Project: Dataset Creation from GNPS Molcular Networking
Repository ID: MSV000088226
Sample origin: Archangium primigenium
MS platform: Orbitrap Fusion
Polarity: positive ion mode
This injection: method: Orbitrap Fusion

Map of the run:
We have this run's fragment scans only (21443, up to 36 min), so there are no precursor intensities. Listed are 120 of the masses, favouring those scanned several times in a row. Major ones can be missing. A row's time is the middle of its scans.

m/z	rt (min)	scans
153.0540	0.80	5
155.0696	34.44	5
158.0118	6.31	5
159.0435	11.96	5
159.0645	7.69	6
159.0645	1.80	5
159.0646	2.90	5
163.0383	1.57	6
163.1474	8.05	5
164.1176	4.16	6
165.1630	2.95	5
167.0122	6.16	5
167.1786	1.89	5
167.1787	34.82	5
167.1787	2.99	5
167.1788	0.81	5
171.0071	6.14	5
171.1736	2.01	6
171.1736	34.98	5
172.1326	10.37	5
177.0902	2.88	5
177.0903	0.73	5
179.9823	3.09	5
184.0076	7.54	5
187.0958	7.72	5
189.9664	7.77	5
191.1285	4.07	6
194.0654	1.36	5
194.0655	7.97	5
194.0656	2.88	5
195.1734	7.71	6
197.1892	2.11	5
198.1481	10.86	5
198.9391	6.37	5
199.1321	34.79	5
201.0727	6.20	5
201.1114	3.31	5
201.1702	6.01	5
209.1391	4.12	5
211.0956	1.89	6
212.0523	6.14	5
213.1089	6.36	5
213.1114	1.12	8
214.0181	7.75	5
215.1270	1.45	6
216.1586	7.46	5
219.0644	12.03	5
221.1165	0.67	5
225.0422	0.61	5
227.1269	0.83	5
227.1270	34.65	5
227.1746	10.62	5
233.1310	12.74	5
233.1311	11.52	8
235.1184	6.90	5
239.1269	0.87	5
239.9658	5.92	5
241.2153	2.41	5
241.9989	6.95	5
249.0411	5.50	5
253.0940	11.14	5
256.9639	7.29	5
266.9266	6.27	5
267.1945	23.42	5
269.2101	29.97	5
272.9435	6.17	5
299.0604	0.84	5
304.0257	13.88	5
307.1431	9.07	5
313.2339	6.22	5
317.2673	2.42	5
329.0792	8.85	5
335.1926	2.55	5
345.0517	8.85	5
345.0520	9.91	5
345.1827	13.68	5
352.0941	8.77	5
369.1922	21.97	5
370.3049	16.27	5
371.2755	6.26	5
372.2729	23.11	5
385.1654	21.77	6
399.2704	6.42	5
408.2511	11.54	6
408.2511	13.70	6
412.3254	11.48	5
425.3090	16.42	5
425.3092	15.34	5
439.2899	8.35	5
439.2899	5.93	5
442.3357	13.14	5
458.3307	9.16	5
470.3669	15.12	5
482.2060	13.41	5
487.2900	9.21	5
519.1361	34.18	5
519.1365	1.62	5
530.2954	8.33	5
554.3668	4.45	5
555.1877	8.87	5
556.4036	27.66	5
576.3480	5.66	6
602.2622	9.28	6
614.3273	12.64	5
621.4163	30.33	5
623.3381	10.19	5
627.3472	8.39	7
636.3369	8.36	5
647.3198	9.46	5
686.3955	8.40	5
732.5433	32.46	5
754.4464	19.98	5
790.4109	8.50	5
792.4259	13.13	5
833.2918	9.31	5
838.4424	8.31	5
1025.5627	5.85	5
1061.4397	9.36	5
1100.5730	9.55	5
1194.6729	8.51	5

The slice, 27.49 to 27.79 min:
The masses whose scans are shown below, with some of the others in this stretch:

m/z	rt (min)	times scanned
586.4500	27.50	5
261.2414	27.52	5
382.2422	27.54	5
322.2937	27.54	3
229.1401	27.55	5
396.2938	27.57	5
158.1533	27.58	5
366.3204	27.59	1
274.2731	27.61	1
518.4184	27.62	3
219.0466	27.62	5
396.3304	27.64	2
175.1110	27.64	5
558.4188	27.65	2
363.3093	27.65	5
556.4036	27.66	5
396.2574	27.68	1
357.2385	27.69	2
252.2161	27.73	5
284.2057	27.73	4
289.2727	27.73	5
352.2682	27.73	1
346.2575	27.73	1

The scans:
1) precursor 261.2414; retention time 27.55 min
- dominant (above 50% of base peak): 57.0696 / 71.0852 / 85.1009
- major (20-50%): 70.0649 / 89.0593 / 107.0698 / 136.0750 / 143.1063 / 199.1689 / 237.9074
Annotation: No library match. No confident formula. Low-mass fragments fit 107.0698 C4H11O3+, 89.0593 C4H9O2+, 85.1009 C6H13+, 71.0852 C5H11+, 57.0696 C4H9+. Commonly read as 89.0593 (polyethylene glycol unit), though other structures fit.

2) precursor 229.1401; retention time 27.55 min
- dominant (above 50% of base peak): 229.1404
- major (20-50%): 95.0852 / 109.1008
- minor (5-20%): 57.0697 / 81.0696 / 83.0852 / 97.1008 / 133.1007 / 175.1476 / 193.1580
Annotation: C10H22NaO4+; most likely C10H22O4 as [M+Na]+. No structure assigned. Another ion of the same compound would help confirm this.
Peaks:
57.0697 = C4H9+
81.0696 = C6H9+
83.0852 = C6H11+
95.0852 = C7H11+
97.1008 = C7H13+
109.1008 = C8H13+
133.1007 = C10H13+
229.1404 = C10H22NaO4+ (precursor)

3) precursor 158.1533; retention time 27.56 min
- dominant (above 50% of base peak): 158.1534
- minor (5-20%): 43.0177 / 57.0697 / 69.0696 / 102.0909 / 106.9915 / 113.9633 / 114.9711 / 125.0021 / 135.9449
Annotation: C9H20NO+; most likely C9H19NO as [M+H]+. No structure assigned.

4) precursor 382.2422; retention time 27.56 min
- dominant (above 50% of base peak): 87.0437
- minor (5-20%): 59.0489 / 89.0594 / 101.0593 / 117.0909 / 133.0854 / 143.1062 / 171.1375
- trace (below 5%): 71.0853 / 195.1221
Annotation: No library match. Tentative formulas, best first: C17H36NO8+, score 0.68. Top candidate: [M+NH4]+ of C17H32O8. Under C17H36NO8+: fragment formulas: 171.1375 C10H19O2+, 143.1062 C8H15O2+, 133.0854 C6H13O3+, 117.0909 C6H13O2+, 101.0593 C5H9O2+, 89.0594 C4H9O2+, 87.0437 C4H7O2+, 71.0853 C5H11+, 59.0489 C3H7O+.

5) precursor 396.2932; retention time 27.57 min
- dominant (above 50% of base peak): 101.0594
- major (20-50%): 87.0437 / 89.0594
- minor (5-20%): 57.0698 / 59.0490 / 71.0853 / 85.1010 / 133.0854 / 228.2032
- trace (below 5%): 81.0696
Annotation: C19H42NO7+; most likely C19H38O7 as [M+NH4]+. No structure assigned.
Peaks:
57.0698 = C4H9+
59.0490 = C3H7O+
71.0853 = C5H11+
81.0696 = C6H9+
85.1010 = C6H13+
87.0437 = C4H7O2+
89.0594 = C4H9O2+
101.0594 = C5H9O2+
133.0854 = C6H13O3+

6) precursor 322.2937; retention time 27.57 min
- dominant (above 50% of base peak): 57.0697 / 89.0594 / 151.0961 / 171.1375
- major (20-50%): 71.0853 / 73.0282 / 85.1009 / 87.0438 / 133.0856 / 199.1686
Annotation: Tentatively 2-[2-(2-undecoxyethoxy)ethoxy]ethanol, CCCCCCCCCCCOCCOCCOCCO or a related isomer (C17H36O4, [M+NH4]+).
Peaks:
57.0697 = C4H9+
71.0853 = C5H11+
73.0282 = C3H5O2+
85.1009 = C6H13+
87.0438 = C4H7O2+
151.0961 = C6H15O4+
171.1375 = C10H19O2+

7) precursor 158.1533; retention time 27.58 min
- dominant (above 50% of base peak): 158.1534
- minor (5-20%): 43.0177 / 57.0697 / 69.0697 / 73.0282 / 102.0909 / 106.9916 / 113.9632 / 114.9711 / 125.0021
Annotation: C9H20NO+; most likely C9H19NO as [M+H]+. No structure assigned.

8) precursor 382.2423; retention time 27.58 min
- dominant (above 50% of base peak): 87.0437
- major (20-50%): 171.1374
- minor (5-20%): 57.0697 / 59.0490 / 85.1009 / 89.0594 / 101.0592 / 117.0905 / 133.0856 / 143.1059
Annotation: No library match. Tentative formulas, best first: C17H36NO8+, score 0.50. Top candidate: [M+NH4]+ of C17H32O8. Under C17H36NO8+: fragments: 171.1374 C10H19O2+, 143.1059 C8H15O2+, 133.0856 C6H13O3+, 117.0905 C6H13O2+, 101.0592 C5H9O2+, 89.0594 C4H9O2+, 87.0437 C4H7O2+, 85.1009 C6H13+, 59.0490 C3H7O+, 57.0697 C4H9+.

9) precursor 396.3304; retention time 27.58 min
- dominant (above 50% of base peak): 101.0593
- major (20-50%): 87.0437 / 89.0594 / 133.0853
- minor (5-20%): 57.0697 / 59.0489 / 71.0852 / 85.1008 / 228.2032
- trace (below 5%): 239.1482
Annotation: C20H46NO6+; most likely C20H42O6 as [M+NH4]+. No structure assigned. Likely class: Organooxygen compounds.
Peaks:
57.0697 = C4H9+
59.0489 = C3H7O+
71.0852 = C5H11+
85.1008 = C6H13+
87.0437 = C4H7O2+
89.0594 = C4H9O2+
101.0593 = C5H9O2+
133.0853 = C6H13O3+
239.1482 = C10H23O6+
Ranked candidates for C20H42O6 [M+NH4]+:
21% 2-[2-[2-[2-(2-decoxyethoxy)ethoxy]ethoxy]ethoxy]ethanol, CCCCCCCCCCOCCOCCOCCOCCOCCO
6% CCCCCCCCC(C)OCCOCCOCCOCCOCCO
3% CCCCCCC(C)CCOCCOCCOCCOCCOCCO
70% something else

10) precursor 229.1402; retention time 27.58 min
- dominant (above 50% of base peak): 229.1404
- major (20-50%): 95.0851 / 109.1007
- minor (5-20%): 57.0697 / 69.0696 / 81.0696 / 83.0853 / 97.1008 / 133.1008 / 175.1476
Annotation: C10H22NaO4+; most likely C10H22O4 as [M+Na]+. No structure assigned. Likely class: Organooxygen compounds. Another ion of the same compound would help confirm this.
Peaks:
57.0697 = C4H9+
69.0696 = C5H9+
81.0696 = C6H9+
83.0853 = C6H11+
95.0851 = C7H11+
97.1008 = C7H13+
109.1007 = C8H13+
133.1008 = C10H13+
229.1404 = C10H22NaO4+ (precursor)

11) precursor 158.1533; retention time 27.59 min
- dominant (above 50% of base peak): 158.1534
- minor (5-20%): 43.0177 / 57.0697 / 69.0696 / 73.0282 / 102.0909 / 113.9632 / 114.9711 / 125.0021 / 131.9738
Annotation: C9H20NO+; most likely C9H19NO as [M+H]+. No structure assigned.

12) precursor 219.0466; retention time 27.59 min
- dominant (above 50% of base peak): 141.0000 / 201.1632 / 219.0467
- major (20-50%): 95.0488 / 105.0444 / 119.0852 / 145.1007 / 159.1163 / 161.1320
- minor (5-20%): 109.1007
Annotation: C12H10O2S, seen as [M+H]+; assigned to Diphenylsulfone, O=S(=O)(c1ccccc1)c1ccccc1.

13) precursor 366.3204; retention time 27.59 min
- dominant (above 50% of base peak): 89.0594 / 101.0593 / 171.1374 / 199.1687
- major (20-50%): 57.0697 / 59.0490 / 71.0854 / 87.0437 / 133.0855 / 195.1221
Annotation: Tentatively 2-[2-[2-(2-undecoxyethoxy)ethoxy]ethoxy]ethanol, CCCCCCCCCCCOCCOCCOCCOCCO or a related isomer (C19H40O5, [M+NH4]+).
Peaks:
57.0697 = C4H9+
59.0490 = C3H7O+
71.0854 = C5H11+
87.0437 = C4H7O2+
101.0593 = C5H9O2+
171.1374 = C10H19O2+
195.1221 = C8H19O5+
199.1687 = C12H23O2+
Ranked candidates for C19H40O5 [M+NH4]+:
14% 2-[2-[2-(2-undecoxyethoxy)ethoxy]ethoxy]ethanol, CCCCCCCCCCCOCCOCCOCCOCCO
86% something else

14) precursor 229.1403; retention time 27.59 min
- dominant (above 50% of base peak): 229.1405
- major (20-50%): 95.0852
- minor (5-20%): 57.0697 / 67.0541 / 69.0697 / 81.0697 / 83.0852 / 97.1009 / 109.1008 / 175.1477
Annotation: C10H22NaO4+; most likely C10H22O4 as [M+Na]+. No structure assigned. Another ion of the same compound would help confirm this.
Peaks:
57.0697 = C4H9+
67.0541 = C5H7+
69.0697 = C5H9+
81.0697 = C6H9+
83.0852 = C6H11+
95.0852 = C7H11+
97.1009 = C7H13+
109.1008 = C8H13+
229.1405 = C10H22NaO4+ (precursor)

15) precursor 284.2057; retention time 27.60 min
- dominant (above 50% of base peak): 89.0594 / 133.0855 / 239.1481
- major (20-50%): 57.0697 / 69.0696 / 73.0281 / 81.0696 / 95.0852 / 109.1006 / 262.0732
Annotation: Ion formula probably C12H30NO6+. This spectrum alone may not be enough to confirm it.
Peaks:
57.0697 = C4H9+
69.0696 = C5H9+
73.0281 = C3H5O2+
81.0696 = C6H9+
89.0594 = C4H9O2+
95.0852 = C7H11+
109.1006 = C8H13+
133.0855 = C6H13O3+
239.1481 = C10H23O6+ (C2H7N lost)
Ranked candidates for C12H26O6 [M+NH4]+:
39% 3,6,9,12,15-Pentaoxaheptadecan-1-ol, CCOCCOCCOCCOCCOCCO
61% something else

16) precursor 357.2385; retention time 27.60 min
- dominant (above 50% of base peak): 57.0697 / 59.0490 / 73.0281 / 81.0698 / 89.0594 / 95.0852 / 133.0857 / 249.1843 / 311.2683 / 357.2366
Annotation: Tentatively Triethylene Glycol Monododecyl Ether, CCCCCCCCCCCCOCCOCCOCCO or a related isomer (C18H38O4, [M+K]+). Another ion of the same compound would help confirm this.
Peaks:
57.0697 = C4H9+
59.0490 = C3H7O+
73.0281 = C3H5O2+
81.0698 = C6H9+
95.0852 = C7H11+
357.2366 = C18H38KO4+ (precursor)

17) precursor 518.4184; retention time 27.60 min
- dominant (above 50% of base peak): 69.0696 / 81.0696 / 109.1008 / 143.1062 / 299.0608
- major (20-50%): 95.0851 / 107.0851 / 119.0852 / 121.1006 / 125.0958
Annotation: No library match. No confident formula. Low-mass fragments fit 143.1062 C8H15O2+, 125.0958 C8H13O+, 121.1006 C9H13+, 119.0852 C9H11+, 109.1008 C8H13+, 107.0851 C8H11+, 95.0851 C7H11+, 81.0696 C6H9+, 69.0696 C5H9+.

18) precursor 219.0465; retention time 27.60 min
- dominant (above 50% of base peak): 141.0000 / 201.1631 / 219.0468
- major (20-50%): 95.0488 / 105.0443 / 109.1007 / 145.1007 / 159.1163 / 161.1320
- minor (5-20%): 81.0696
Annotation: C12H10O2S, seen as [M+H]+; assigned to Diphenylsulfone, O=S(=O)(c1ccccc1)c1ccccc1.

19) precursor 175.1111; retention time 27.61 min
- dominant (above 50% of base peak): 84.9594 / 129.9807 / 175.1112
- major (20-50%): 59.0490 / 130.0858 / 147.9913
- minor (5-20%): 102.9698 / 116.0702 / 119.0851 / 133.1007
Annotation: Ion formula probably C12H15O+. This spectrum alone may not be enough to confirm it. Some main peaks are unassigned, so the spectrum may be mixed.

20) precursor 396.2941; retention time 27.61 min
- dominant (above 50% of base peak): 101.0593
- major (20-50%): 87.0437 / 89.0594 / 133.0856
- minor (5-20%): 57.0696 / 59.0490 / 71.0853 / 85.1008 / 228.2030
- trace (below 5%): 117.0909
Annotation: C19H42NO7+; most likely C19H38O7 as [M+NH4]+. No structure assigned.
Peaks:
57.0696 = C4H9+
59.0490 = C3H7O+
71.0853 = C5H11+
85.1008 = C6H13+
87.0437 = C4H7O2+
89.0594 = C4H9O2+
101.0593 = C5H9O2+
117.0909 = C6H13O2+
133.0856 = C6H13O3+

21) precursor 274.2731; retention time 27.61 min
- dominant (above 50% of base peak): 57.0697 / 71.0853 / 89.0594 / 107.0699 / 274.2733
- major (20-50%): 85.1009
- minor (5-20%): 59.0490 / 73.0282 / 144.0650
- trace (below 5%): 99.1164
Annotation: Ion formula probably C16H36NO2+. Another ion of the same compound would help confirm this.
Peaks:
57.0697 = C4H9+
59.0490 = C3H7O+
71.0853 = C5H11+
73.0282 = C3H5O2+
85.1009 = C6H13+
99.1164 = C7H15+
274.2733 = C16H36NO2+ (precursor)

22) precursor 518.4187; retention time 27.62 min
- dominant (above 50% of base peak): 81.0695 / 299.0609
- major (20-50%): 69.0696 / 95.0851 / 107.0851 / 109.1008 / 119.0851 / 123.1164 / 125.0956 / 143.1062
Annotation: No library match. No confident formula. Low-mass fragments fit 143.1062 C8H15O2+, 125.0956 C8H13O+, 123.1164 C9H15+, 119.0851 C9H11+, 109.1008 C8H13+, 107.0851 C8H11+, 95.0851 C7H11+, 81.0695 C6H9+, 69.0696 C5H9+.

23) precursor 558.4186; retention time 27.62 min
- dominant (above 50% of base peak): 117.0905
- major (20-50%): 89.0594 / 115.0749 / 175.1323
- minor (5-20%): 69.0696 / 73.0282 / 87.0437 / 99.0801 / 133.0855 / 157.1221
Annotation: [M+NH4]+ of C27H56O10; probably PPG (9), CC(O)COC(C)COC(C)COC(C)COC(C)COC(C)COC(C)COC(C)COC(C)CO or a near isomer. Likely class: Organooxygen compounds.
Peaks:
69.0696 = C5H9+
73.0282 = C3H5O2+
87.0437 = C4H7O2+
89.0594 = C4H9O2+
99.0801 = C6H11O+
115.0749 = C6H11O2+
117.0905 = C6H13O2+
133.0855 = C6H13O3+
157.1221 = C9H17O2+
175.1323 = C9H19O3+
Ranked candidates for C27H56O10 [M+NH4]+:
22% PPG (9), CC(O)COC(C)COC(C)COC(C)COC(C)COC(C)COC(C)COC(C)COC(C)CO
78% something else

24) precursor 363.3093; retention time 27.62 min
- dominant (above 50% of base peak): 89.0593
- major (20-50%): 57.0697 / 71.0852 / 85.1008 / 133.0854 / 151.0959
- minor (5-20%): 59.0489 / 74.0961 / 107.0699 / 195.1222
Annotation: Tentatively 2-[2-[2-[2-(5-methylundecoxy)ethoxy]ethoxy]ethoxy]ethanol, CCCCCCC(C)CCCCOCCOCCOCCOCCO or a related isomer (C20H42O5, [M+H]+). Likely class: Organooxygen compounds.
Peaks:
57.0697 = C4H9+
59.0489 = C3H7O+
71.0852 = C5H11+
85.1008 = C6H13+
107.0699 = C4H11O3+
151.0959 = C6H15O4+
195.1222 = C8H19O5+

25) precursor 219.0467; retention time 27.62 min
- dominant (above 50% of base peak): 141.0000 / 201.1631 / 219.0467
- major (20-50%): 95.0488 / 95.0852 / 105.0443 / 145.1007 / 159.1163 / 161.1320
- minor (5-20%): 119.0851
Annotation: C12H10O2S, seen as [M+H]+; assigned to Diphenylsulfone, O=S(=O)(c1ccccc1)c1ccccc1.

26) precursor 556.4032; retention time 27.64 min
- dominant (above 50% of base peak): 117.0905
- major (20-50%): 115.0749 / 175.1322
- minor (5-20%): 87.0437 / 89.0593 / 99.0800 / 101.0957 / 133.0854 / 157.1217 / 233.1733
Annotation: Ion formula probably C27H58NO10+. This spectrum alone may not be enough to confirm it.
Peaks:
87.0437 = C4H7O2+
89.0593 = C4H9O2+
99.0800 = C6H11O+
101.0957 = C6H13O+
115.0749 = C6H11O2+
117.0905 = C6H13O2+
133.0854 = C6H13O3+
157.1217 = C9H17O2+
175.1322 = C9H19O3+
233.1733 = C12H25O4+

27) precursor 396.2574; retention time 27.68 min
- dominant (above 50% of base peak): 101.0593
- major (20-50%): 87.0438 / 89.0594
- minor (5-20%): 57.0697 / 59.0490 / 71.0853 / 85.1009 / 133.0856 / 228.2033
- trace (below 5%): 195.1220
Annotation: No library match. Tentative formulas, best first: C18H38NO8+, score 0.66. Top candidate: [M+NH4]+ of C18H34O8. Under C18H38NO8+: fragments: 195.1220 C8H19O5+, 133.0856 C6H13O3+, 101.0593 C5H9O2+, 89.0594 C4H9O2+, 87.0438 C4H7O2+, 85.1009 C6H13+, 71.0853 C5H11+, 59.0490 C3H7O+, 57.0697 C4H9+.

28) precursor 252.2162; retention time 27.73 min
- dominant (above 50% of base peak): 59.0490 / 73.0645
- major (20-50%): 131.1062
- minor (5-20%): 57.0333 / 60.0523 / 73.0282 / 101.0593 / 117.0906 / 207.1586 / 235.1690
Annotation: C12H30NO4+; most likely C12H26O4 as [M+NH4]+. No structure assigned. Likely class: Organooxygen compounds.
Peaks:
57.0333 = C3H5O+
59.0490 = C3H7O+
73.0282 = C3H5O2+
73.0645 = C4H9O+
101.0593 = C5H9O2+
117.0906 = C6H13O2+
131.1062 = C7H15O2+
207.1586 = C10H23O4+ (C2H7N lost)

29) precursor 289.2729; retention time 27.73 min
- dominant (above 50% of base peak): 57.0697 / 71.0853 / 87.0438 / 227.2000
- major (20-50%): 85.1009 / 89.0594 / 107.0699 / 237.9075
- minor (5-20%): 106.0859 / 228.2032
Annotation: C17H37O3+; most likely C17H36O3 as [M+H]+. No structure assigned.
Peaks:
57.0697 = C4H9+
71.0853 = C5H11+
85.1009 = C6H13+
87.0438 = C4H7O2+
107.0699 = C4H11O3+
227.2000 = C14H27O2+

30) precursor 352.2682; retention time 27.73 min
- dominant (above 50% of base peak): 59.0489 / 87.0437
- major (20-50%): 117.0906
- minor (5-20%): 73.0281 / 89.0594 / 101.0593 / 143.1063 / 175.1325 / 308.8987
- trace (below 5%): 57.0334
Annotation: C17H38NO6+; most likely C17H34O6 as [M+NH4]+. No structure assigned.
Peaks:
57.0334 = C3H5O+
59.0489 = C3H7O+
73.0281 = C3H5O2+
87.0437 = C4H7O2+
89.0594 = C4H9O2+
101.0593 = C5H9O2+
117.0906 = C6H13O2+
143.1063 = C8H15O2+
175.1325 = C9H19O3+

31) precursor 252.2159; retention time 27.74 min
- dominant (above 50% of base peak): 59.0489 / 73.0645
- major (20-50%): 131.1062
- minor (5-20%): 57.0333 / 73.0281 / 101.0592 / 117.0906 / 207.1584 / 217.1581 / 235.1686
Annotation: C12H30NO4+; most likely C12H26O4 as [M+NH4]+. No structure assigned.
Peaks:
57.0333 = C3H5O+
59.0489 = C3H7O+
73.0281 = C3H5O2+
73.0645 = C4H9O+
101.0592 = C5H9O2+
117.0906 = C6H13O2+
131.1062 = C7H15O2+
207.1584 = C10H23O4+ (C2H7N lost)

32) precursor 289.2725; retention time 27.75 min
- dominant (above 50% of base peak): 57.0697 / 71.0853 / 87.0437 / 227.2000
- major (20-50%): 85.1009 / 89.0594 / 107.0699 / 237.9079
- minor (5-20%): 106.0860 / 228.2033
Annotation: C17H37O3+; most likely C17H36O3 as [M+H]+. No structure assigned.
Peaks:
57.0697 = C4H9+
71.0853 = C5H11+
85.1009 = C6H13+
87.0437 = C4H7O2+
107.0699 = C4H11O3+
227.2000 = C14H27O2+

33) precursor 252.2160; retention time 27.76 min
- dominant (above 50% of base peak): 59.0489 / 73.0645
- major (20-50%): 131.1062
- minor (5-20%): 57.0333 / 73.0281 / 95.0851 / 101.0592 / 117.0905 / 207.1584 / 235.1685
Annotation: C12H30NO4+; most likely C12H26O4 as [M+NH4]+. No structure assigned. Likely class: Organooxygen compounds.
Peaks:
57.0333 = C3H5O+
59.0489 = C3H7O+
73.0281 = C3H5O2+
73.0645 = C4H9O+
95.0851 = C7H11+
101.0592 = C5H9O2+
117.0905 = C6H13O2+
131.1062 = C7H15O2+
207.1584 = C10H23O4+ (C2H7N lost)

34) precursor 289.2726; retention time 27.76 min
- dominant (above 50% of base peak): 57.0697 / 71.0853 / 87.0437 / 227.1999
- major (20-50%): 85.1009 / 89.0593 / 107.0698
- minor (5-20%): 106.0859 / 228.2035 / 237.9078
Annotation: C17H37O3+; most likely C17H36O3 as [M+H]+. No structure assigned.
Peaks:
57.0697 = C4H9+
71.0853 = C5H11+
85.1009 = C6H13+
87.0437 = C4H7O2+
107.0698 = C4H11O3+
227.1999 = C14H27O2+

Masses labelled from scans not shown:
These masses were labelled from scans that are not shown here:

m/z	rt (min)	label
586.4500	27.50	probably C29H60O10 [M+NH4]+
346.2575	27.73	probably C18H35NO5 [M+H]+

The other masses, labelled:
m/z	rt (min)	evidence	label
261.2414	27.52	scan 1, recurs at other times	not assigned (perhaps background, or a peak's tail)
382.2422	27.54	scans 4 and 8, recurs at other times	not assigned (perhaps background, or a peak's tail)
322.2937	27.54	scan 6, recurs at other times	tentatively 2-[2-(2-undecoxyethoxy)ethoxy]ethanol or an isomer, C17H36O4 [M+NH4]+, usually a lab contaminant (perhaps background, or a peak's tail)
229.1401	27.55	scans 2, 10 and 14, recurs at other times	probably C10H22O4 [M+Na]+ (perhaps background, or a peak's tail)
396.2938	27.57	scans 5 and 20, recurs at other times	probably C19H38O7 [M+NH4]+ (perhaps background, or a peak's tail)
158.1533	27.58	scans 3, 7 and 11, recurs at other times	probably C9H19NO [M+H]+ (perhaps background, or a peak's tail)
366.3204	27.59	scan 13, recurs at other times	tentatively 2-[2-[2-(2-undecoxyethoxy)ethoxy]ethoxy]ethanol or an isomer, C19H40O5 [M+NH4]+, usually a lab contaminant (perhaps background, or a peak's tail)
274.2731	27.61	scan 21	tentatively C16H36NO2+
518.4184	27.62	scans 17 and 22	not assigned
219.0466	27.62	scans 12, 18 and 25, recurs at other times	likely Diphenylsulfone, C12H10O2S [M+H]+, usually a lab contaminant (perhaps background, or a peak's tail)
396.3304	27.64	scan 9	probably C20H42O6 [M+NH4]+
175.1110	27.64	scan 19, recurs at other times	tentatively C12H15O+ (the spectrum may be mixed) (perhaps background, or a peak's tail)
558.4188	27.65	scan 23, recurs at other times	likely PPG (9) or an isomer, C27H56O10 [M+NH4]+, usually a lab contaminant (perhaps background, or a peak's tail)
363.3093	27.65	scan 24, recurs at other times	tentatively 2-[2-[2-[2-(5-methylundecoxy)ethoxy]ethoxy]ethoxy]ethanol or an isomer, C20H42O5 [M+H]+, usually a lab contaminant (perhaps background, or a peak's tail)
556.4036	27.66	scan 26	tentatively C27H58NO10+
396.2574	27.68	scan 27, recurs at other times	not assigned (perhaps background, or a peak's tail)
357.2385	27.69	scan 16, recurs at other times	tentatively Triethylene Glycol Monododecyl Ether or an isomer, C18H38O4 [M+K]+, usually a lab contaminant (perhaps background, or a peak's tail)
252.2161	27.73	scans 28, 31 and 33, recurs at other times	probably C12H26O4 [M+NH4]+ (perhaps background, or a peak's tail)
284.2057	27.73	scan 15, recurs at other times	tentatively C12H30NO6+ (perhaps background, or a peak's tail)
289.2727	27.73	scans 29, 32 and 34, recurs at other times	probably C17H36O3 [M+H]+ (perhaps background, or a peak's tail)
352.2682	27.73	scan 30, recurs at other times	probably C17H34O6 [M+NH4]+ (perhaps background, or a peak's tail)